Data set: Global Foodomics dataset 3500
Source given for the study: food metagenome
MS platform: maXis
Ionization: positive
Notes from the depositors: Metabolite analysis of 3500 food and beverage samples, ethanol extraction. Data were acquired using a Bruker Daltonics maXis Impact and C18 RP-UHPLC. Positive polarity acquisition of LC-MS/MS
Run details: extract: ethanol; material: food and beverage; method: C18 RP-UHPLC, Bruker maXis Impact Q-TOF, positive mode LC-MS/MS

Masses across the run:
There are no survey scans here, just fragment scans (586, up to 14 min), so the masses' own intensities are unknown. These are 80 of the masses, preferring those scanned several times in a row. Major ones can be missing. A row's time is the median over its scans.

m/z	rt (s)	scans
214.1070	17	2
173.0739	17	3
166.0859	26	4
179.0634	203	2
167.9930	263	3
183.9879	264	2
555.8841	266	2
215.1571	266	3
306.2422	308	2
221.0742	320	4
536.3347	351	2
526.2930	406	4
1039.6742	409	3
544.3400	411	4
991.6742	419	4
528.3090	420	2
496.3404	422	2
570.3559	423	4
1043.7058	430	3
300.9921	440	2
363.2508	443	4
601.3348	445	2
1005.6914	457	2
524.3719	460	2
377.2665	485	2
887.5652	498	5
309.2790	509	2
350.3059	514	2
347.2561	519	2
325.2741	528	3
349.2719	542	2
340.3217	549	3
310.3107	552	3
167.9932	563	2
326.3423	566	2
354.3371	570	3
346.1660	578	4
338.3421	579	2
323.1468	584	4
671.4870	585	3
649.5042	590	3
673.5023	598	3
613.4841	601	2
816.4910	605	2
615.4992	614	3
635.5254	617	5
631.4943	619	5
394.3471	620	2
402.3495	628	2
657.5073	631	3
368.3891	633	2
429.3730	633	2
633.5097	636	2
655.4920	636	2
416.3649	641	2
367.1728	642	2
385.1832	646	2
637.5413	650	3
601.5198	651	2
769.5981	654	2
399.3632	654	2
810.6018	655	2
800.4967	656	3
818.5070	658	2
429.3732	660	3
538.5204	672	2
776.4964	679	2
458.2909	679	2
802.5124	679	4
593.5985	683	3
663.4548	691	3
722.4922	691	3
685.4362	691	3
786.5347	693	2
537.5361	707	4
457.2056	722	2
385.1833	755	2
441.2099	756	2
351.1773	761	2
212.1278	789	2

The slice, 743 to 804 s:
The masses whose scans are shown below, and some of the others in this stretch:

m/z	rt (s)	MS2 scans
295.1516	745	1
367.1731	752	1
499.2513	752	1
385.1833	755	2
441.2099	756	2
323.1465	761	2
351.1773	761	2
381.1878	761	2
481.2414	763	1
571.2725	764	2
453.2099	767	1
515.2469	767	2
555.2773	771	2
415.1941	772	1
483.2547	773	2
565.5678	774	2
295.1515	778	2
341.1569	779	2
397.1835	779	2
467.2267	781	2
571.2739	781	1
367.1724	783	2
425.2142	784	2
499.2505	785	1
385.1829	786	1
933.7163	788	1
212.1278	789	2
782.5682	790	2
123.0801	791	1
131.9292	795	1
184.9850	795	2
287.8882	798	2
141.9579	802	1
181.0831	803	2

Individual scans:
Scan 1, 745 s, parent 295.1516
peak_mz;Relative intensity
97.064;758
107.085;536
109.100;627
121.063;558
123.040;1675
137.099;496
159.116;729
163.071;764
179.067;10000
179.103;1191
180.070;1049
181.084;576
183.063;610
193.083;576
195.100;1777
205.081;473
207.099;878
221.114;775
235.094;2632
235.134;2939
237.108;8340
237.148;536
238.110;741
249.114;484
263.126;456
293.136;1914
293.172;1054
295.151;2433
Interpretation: Tentative composition C14H24NaO5+.

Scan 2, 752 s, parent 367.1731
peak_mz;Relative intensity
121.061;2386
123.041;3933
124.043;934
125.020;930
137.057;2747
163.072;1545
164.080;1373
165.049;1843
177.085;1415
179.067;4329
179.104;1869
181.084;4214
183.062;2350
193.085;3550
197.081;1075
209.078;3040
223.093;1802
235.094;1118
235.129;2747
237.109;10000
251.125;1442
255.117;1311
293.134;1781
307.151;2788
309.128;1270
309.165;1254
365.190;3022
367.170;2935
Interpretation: Tentative composition C17H28NaO7+. The call may need more than this one scan.
Peaks: 367.170 C17H28NaO7+ (precursor); 307.151 C15H24NaO5+ (C2H4O2 lost); 293.134 C14H22NaO5+ (C3H6O2 lost); 251.125 C12H20NaO4+ (C5H8O3 lost); 237.109 C11H18NaO4+ (C6H10O3 lost); 235.129 C12H20NaO3+ (C5H8O4 lost); 235.094 C11H16NaO4+ (C6H12O3 lost); 223.093 C10H16NaO4+ (C7H12O3 lost); 209.078 C9H14NaO4+ (C8H14O3 lost); 197.081 C10H13O4+ (C7H15NaO3 lost); 193.085 C11H13O3+; 183.062 C7H12NaO4+ (C10H16O3 lost); 181.084 C8H14NaO3+ (C9H14O4 lost); 179.104 C9H16NaO2+ (C8H12O5 lost); 179.067 C8H12NaO3+ (C9H16O4 lost); 163.072 C8H12NaO2+; 137.057 C6H10NaO2+; 125.020 C4H6NaO3+

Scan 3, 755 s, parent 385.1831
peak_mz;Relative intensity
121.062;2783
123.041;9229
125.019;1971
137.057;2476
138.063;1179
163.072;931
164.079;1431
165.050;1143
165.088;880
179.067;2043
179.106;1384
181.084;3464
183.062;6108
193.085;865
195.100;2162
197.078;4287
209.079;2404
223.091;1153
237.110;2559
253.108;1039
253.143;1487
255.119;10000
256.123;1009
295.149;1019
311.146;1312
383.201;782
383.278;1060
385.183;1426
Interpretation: Tentative composition C17H30NaO8+.
Peaks: 385.183 C17H30NaO8+ (precursor); 311.146 C14H24NaO6+ (C3H6O2 lost); 255.119 C11H20NaO5+ (C6H10O3 lost); 253.143 C14H21O4+; 237.110 C11H18NaO4+ (C6H12O4 lost); 197.078 C8H14NaO4+ (C9H16O4 lost); 193.085 C11H13O3+; 183.062 C7H12NaO4+; 181.084 C8H14NaO3+; 179.106 C11H15O2+; 179.067 C8H12NaO3+; 165.088 C8H14NaO2+; 163.072 C8H12NaO2+; 137.057 C6H10NaO2+; 121.062 C6H10NaO+

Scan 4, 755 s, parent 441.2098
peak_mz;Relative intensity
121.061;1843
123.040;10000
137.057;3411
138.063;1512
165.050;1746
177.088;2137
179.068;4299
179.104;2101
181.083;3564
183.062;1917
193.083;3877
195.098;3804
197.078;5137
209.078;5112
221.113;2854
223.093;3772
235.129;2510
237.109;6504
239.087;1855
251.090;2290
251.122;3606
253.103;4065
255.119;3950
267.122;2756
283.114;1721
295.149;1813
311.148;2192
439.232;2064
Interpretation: C20H34NaO9+; most likely C20H34O9 as [M+Na]+. No structure assigned. This scan alone may not settle the call.
Peaks: 311.148 C16H23O6+; 267.122 C14H19O5+; 237.109 C11H18NaO4+; 235.129 C12H20NaO3+; 223.093 C10H16NaO4+; 209.078 C9H14NaO4+; 197.078 C8H14NaO4+; 195.098 C9H16NaO3+; 193.083 C9H14NaO3+; 183.062 C7H12NaO4+; 181.083 C8H14NaO3+; 179.104 C9H16NaO2+; 179.068 C8H12NaO3+; 177.088 C9H14NaO2+; 137.057 C6H10NaO2+

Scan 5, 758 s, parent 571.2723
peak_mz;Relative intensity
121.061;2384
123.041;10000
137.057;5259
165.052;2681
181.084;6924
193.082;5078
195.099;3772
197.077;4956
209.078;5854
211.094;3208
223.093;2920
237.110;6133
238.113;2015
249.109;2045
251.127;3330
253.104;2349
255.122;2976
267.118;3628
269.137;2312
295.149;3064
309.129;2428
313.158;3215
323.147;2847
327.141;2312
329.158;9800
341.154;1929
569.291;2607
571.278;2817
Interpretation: No confident match or formula.

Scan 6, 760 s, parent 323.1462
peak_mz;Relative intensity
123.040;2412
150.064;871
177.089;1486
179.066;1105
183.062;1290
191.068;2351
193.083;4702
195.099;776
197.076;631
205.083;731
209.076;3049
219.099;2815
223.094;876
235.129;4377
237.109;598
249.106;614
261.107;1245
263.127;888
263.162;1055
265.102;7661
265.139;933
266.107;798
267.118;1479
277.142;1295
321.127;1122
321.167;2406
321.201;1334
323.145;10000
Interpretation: The ion is C15H24NaO6+. This scan alone may not settle the call.

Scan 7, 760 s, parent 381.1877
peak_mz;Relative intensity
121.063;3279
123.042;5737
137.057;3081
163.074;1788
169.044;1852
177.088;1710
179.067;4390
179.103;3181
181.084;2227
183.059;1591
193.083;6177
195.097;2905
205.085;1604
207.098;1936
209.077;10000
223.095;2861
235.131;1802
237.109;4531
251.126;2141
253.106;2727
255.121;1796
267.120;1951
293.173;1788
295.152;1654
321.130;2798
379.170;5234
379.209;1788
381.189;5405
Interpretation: C18H30NaO7+; most likely C18H30O7 as [M+Na]+. No structure assigned. This scan alone may not settle the call.
Peaks: 381.189 C18H30NaO7+ (precursor); 321.130 C15H22NaO6+ (C3H8O lost); 295.152 C14H24NaO5+ (C4H6O2 lost); 293.173 C17H25O4+; 267.120 C12H20NaO5+ (C6H10O2 lost); 253.106 C13H17O5+; 251.126 C12H20NaO4+ (C6H10O3 lost); 237.109 C11H18NaO4+ (C7H12O3 lost); 235.131 C12H20NaO3+ (C6H10O4 lost); 223.095 C10H16NaO4+ (C8H14O3 lost); 209.077 C9H14NaO4+ (C9H16O3 lost); 207.098 C10H16NaO3+ (C8H14O4 lost); 205.085 C12H13O3+; 193.083 C9H14NaO3+ (C9H16O4 lost); 181.084 C8H14NaO3+; 177.088 C9H14NaO2+; 163.074 C10H11O2+; 137.057 C6H10NaO2+; 121.063 C6H10NaO+

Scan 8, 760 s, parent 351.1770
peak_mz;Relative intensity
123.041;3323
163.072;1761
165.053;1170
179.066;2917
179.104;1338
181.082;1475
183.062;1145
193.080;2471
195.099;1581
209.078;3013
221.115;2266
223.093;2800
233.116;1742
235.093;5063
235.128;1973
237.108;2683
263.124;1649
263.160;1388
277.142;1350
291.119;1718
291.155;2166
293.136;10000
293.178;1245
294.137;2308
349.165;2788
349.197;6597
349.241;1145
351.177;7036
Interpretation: C17H28NaO6+; most likely C17H28O6 as [M+Na]+. No structure assigned.
Peaks: 351.177 C17H28NaO6+ (precursor); 293.136 C14H22NaO5+ (C3H6O lost); 291.155 C15H24NaO4+ (C2H4O2 lost); 291.119 C14H20NaO5+ (C3H8O lost); 277.142 C16H21O4+; 263.160 C14H24NaO3+ (C3H4O3 lost); 263.124 C13H20NaO4+ (C4H8O2 lost); 235.093 C11H16NaO4+ (C6H12O2 lost); 233.116 C14H17O3+; 223.093 C10H16NaO4+ (C7H12O2 lost); 221.115 C11H18NaO3+ (C6H10O3 lost); 209.078 C9H14NaO4+ (C8H14O2 lost); 195.099 C9H16NaO3+ (C8H12O3 lost); 183.062 C7H12NaO4+ (C10H16O2 lost); 181.082 C8H14NaO3+ (C9H14O3 lost); 179.104 C9H16NaO2+ (C8H12O4 lost); 165.053 C7H10NaO3+ (C10H18O3 lost)

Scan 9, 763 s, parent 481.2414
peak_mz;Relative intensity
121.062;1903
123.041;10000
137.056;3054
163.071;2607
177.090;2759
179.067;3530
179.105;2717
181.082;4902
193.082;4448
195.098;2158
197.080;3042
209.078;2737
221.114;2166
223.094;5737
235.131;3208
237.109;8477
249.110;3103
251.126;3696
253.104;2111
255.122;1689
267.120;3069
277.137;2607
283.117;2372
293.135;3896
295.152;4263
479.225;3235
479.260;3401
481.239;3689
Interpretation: C23H38NaO9+; most likely C23H38O9 as [M+Na]+. No structure assigned. This scan alone may not settle the call.
Peaks: 481.239 C23H38NaO9+ (precursor); 295.152 C16H23O5+ (C7H15NaO4 lost); 293.135 C14H22NaO5+ (C9H16O4 lost); 283.117 C14H19O6+ (C9H19NaO3 lost); 267.120 C12H20NaO5+; 255.122 C13H19O5+; 253.104 C11H18NaO5+; 251.126 C12H20NaO4+; 249.110 C12H18NaO4+; 237.109 C11H18NaO4+; 235.131 C12H20NaO3+; 223.094 C10H16NaO4+; 221.114 C11H18NaO3+; 209.078 C9H14NaO4+; 197.080 C10H13O4+; 195.098 C9H16NaO3+; 193.082 C9H14NaO3+; 181.082 C8H14NaO3+; 179.067 C8H12NaO3+; 177.090 C11H13O2+; 121.062 C6H10NaO+

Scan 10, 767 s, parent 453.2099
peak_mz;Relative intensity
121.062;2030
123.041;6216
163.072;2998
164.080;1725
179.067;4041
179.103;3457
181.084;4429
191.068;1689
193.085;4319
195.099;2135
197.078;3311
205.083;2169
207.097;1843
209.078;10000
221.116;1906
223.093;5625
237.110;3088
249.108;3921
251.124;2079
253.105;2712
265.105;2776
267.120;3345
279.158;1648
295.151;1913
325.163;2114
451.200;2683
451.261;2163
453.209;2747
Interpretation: Tentative composition C21H34NaO9+.
Peaks: 453.209 C21H34NaO9+ (precursor); 325.163 C17H25O6+ (C4H9NaO3 lost); 295.151 C14H24NaO5+ (C7H10O4 lost); 279.158 C16H23O4+ (C5H11NaO5 lost); 267.120 C12H20NaO5+ (C9H14O4 lost); 265.105 C12H18NaO5+ (C9H16O4 lost); 253.105 C11H18NaO5+; 251.124 C12H20NaO4+; 237.110 C11H18NaO4+; 223.093 C10H16NaO4+; 209.078 C9H14NaO4+; 205.083 C10H14NaO3+; 197.078 C8H14NaO4+; 195.099 C9H16NaO3+; 193.085 C11H13O3+; 191.068 C9H12NaO3+; 181.084 C8H14NaO3+; 179.103 C9H16NaO2+; 179.067 C8H12NaO3+; 163.072 C8H12NaO2+; 121.062 C6H10NaO+

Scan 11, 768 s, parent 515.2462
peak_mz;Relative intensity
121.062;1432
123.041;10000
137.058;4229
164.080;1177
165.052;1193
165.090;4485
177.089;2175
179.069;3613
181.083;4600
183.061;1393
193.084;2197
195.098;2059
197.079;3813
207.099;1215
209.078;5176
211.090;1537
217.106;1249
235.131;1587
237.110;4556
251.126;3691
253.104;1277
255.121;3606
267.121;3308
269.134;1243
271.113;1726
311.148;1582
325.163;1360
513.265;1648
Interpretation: Tentative composition C21H35N6O9+. The call may need more than this one scan.
Peaks: 325.163 C15H23N3O5+•; 311.148 C16H23O6+; 271.113 C8H19N2O8+; 253.104 C9H13N6O3+; 251.126 C10H15N6O2+; 237.110 C9H13N6O2+; 235.131 C12H17N3O2+•; 217.106 C10H17O5+; 209.078 C7H9N6O2+; 207.099 C8H11N6O+; 197.079 C8H11N3O3+•; 195.098 C7H11N6O+; 193.084 C7H9N6O+; 181.083 C6H9N6O+; 179.069 C8H9N3O2+•; 177.089 C7H9N6+; 165.090 C10H13O2+; 164.080 C6H8N6+•; 121.062 C6H7N3+•

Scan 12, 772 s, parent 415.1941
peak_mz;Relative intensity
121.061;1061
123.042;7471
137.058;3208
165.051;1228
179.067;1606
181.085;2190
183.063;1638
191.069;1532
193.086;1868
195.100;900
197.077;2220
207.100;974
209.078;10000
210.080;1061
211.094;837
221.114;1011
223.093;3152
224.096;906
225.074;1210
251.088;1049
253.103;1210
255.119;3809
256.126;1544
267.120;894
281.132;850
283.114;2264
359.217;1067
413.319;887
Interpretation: Tentative composition C18H32NaO9+. Another ion of the same compound would help confirm this.
Peaks: 283.114 C12H20NaO6+ (C6H12O3 lost); 267.120 C12H20NaO5+ (C6H12O4 lost); 255.119 C11H20NaO5+ (C7H12O4 lost); 251.088 C11H16NaO5+ (C7H16O4 lost); 225.074 C11H13O5+; 223.093 C10H16NaO4+ (C8H16O5 lost); 221.114 C11H18NaO3+ (C7H14O6 lost); 211.094 C9H16NaO4+; 209.078 C9H14NaO4+; 207.100 C10H16NaO3+; 197.077 C8H14NaO4+; 195.100 C9H16NaO3+; 193.086 C11H13O3+; 191.069 C11H11O3+; 183.063 C7H12NaO4+; 179.067 C8H12NaO3+; 165.051 C7H10NaO3+; 137.058 C6H10NaO2+; 121.061 C6H10NaO+

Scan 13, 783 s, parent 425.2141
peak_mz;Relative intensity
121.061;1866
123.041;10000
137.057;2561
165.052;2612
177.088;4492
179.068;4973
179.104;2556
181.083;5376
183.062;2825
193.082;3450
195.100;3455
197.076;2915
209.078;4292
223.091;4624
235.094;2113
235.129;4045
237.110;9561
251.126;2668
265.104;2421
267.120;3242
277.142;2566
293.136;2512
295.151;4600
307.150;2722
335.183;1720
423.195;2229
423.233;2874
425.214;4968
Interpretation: C20H34NaO8+; most likely C20H34O8 as [M+Na]+. No structure assigned.
Peaks: 425.214 C20H34NaO8+ (precursor); 335.183 C17H28NaO5+ (C3H6O3 lost); 295.151 C14H24NaO5+ (C6H10O3 lost); 293.136 C14H22NaO5+ (C6H12O3 lost); 267.120 C12H20NaO5+ (C8H14O3 lost); 265.104 C12H18NaO5+ (C8H16O3 lost); 237.110 C11H18NaO4+ (C9H16O4 lost); 235.094 C11H16NaO4+ (C9H18O4 lost); 209.078 C9H14NaO4+; 195.100 C9H16NaO3+; 193.082 C9H14NaO3+; 183.062 C7H12NaO4+; 181.083 C8H14NaO3+; 179.104 C9H16NaO2+; 179.068 C8H12NaO3+; 177.088 C9H14NaO2+; 165.052 C7H10NaO3+; 137.057 C6H10NaO2+

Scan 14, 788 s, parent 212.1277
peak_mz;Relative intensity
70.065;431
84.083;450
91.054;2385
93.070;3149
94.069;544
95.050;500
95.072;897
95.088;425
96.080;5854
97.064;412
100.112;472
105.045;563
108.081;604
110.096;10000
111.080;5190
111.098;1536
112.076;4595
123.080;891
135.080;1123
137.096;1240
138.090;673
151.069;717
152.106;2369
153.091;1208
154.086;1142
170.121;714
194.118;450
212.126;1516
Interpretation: The ion is C11H18NO3+.
Peaks: 212.126 C11H18NO3+ (precursor); 194.118 C11H16NO2+ (H2O lost); 154.086 C8H12NO2+ (C3H6O lost); 153.091 C9H13O2+ (C2H5NO lost); 152.106 C9H14NO+ (C2H4O2 lost); 137.096 C9H13O+ (C2H5NO2 lost); 135.080 C9H11O+ (C2H7NO2 lost); 123.080 C8H11O+ (C3H7NO2 lost); 112.076 C6H10NO+ (C5H8O2 lost); 111.080 C7H11O+ (C4H7NO2 lost); 110.096 C7H12N+ (C4H6O3 lost); 108.081 C7H10N+ (C4H8O3 lost); 100.112 C6H14N+ (C5H4O3 lost); 97.064 C6H9O+ (C5H9NO2 lost); 96.080 C6H10N+ (C5H8O3 lost); 93.070 C7H9+ (C4H9NO3 lost); 91.054 C7H7+ (C4H11NO3 lost); 70.065 C4H8N+ (C7H10O3 lost)

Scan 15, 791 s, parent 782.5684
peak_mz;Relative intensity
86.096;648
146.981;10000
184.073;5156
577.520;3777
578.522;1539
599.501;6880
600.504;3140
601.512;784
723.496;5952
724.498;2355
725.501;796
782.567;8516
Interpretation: C42H82NNaO8P+; most likely C42H82NO8P as [M+Na]+. No structure assigned. Likely class: Glycerophospholipids.
Peaks: 782.567 C42H82NNaO8P+ (precursor); 577.520 C37H69O4+; 146.981 C2H5NaO4P+; 86.096 C5H12N+

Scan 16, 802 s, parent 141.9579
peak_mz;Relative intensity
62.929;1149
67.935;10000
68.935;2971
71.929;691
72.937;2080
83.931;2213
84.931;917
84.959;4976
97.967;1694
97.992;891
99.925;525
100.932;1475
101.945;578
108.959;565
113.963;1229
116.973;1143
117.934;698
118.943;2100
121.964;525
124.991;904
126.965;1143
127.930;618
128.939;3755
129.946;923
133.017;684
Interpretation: Likely inorganic or metal-containing ion.

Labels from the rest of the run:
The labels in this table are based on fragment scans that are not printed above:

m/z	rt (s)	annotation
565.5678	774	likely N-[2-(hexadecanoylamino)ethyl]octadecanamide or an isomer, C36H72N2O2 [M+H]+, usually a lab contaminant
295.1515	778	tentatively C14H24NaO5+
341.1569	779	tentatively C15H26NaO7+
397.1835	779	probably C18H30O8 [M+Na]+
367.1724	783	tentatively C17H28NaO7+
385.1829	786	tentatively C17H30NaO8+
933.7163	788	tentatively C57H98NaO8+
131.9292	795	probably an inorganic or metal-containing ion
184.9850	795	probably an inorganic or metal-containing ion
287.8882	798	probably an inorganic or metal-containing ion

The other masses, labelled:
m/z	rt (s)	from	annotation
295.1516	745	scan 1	tentatively C14H24NaO5+
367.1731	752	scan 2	tentatively C17H28NaO7+
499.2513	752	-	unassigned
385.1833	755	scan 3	tentatively C17H30NaO8+
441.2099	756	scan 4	probably C20H34O9 [M+Na]+
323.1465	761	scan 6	probably C15H24NaO6+
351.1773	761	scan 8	probably C17H28O6 [M+Na]+
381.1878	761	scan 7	probably C18H30O7 [M+Na]+
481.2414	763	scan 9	probably C23H38O9 [M+Na]+
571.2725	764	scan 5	unassigned
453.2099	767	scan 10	tentatively C21H34NaO9+
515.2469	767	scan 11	tentatively C21H35N6O9+
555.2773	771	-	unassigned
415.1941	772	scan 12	tentatively C18H32NaO9+
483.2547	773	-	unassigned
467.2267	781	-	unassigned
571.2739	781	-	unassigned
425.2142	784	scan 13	probably C20H34O8 [M+Na]+
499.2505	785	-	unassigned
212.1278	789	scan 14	C11H18NO3+
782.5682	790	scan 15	probably C42H82NO8P [M+Na]+
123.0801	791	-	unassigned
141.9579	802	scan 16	probably an inorganic or metal-containing ion
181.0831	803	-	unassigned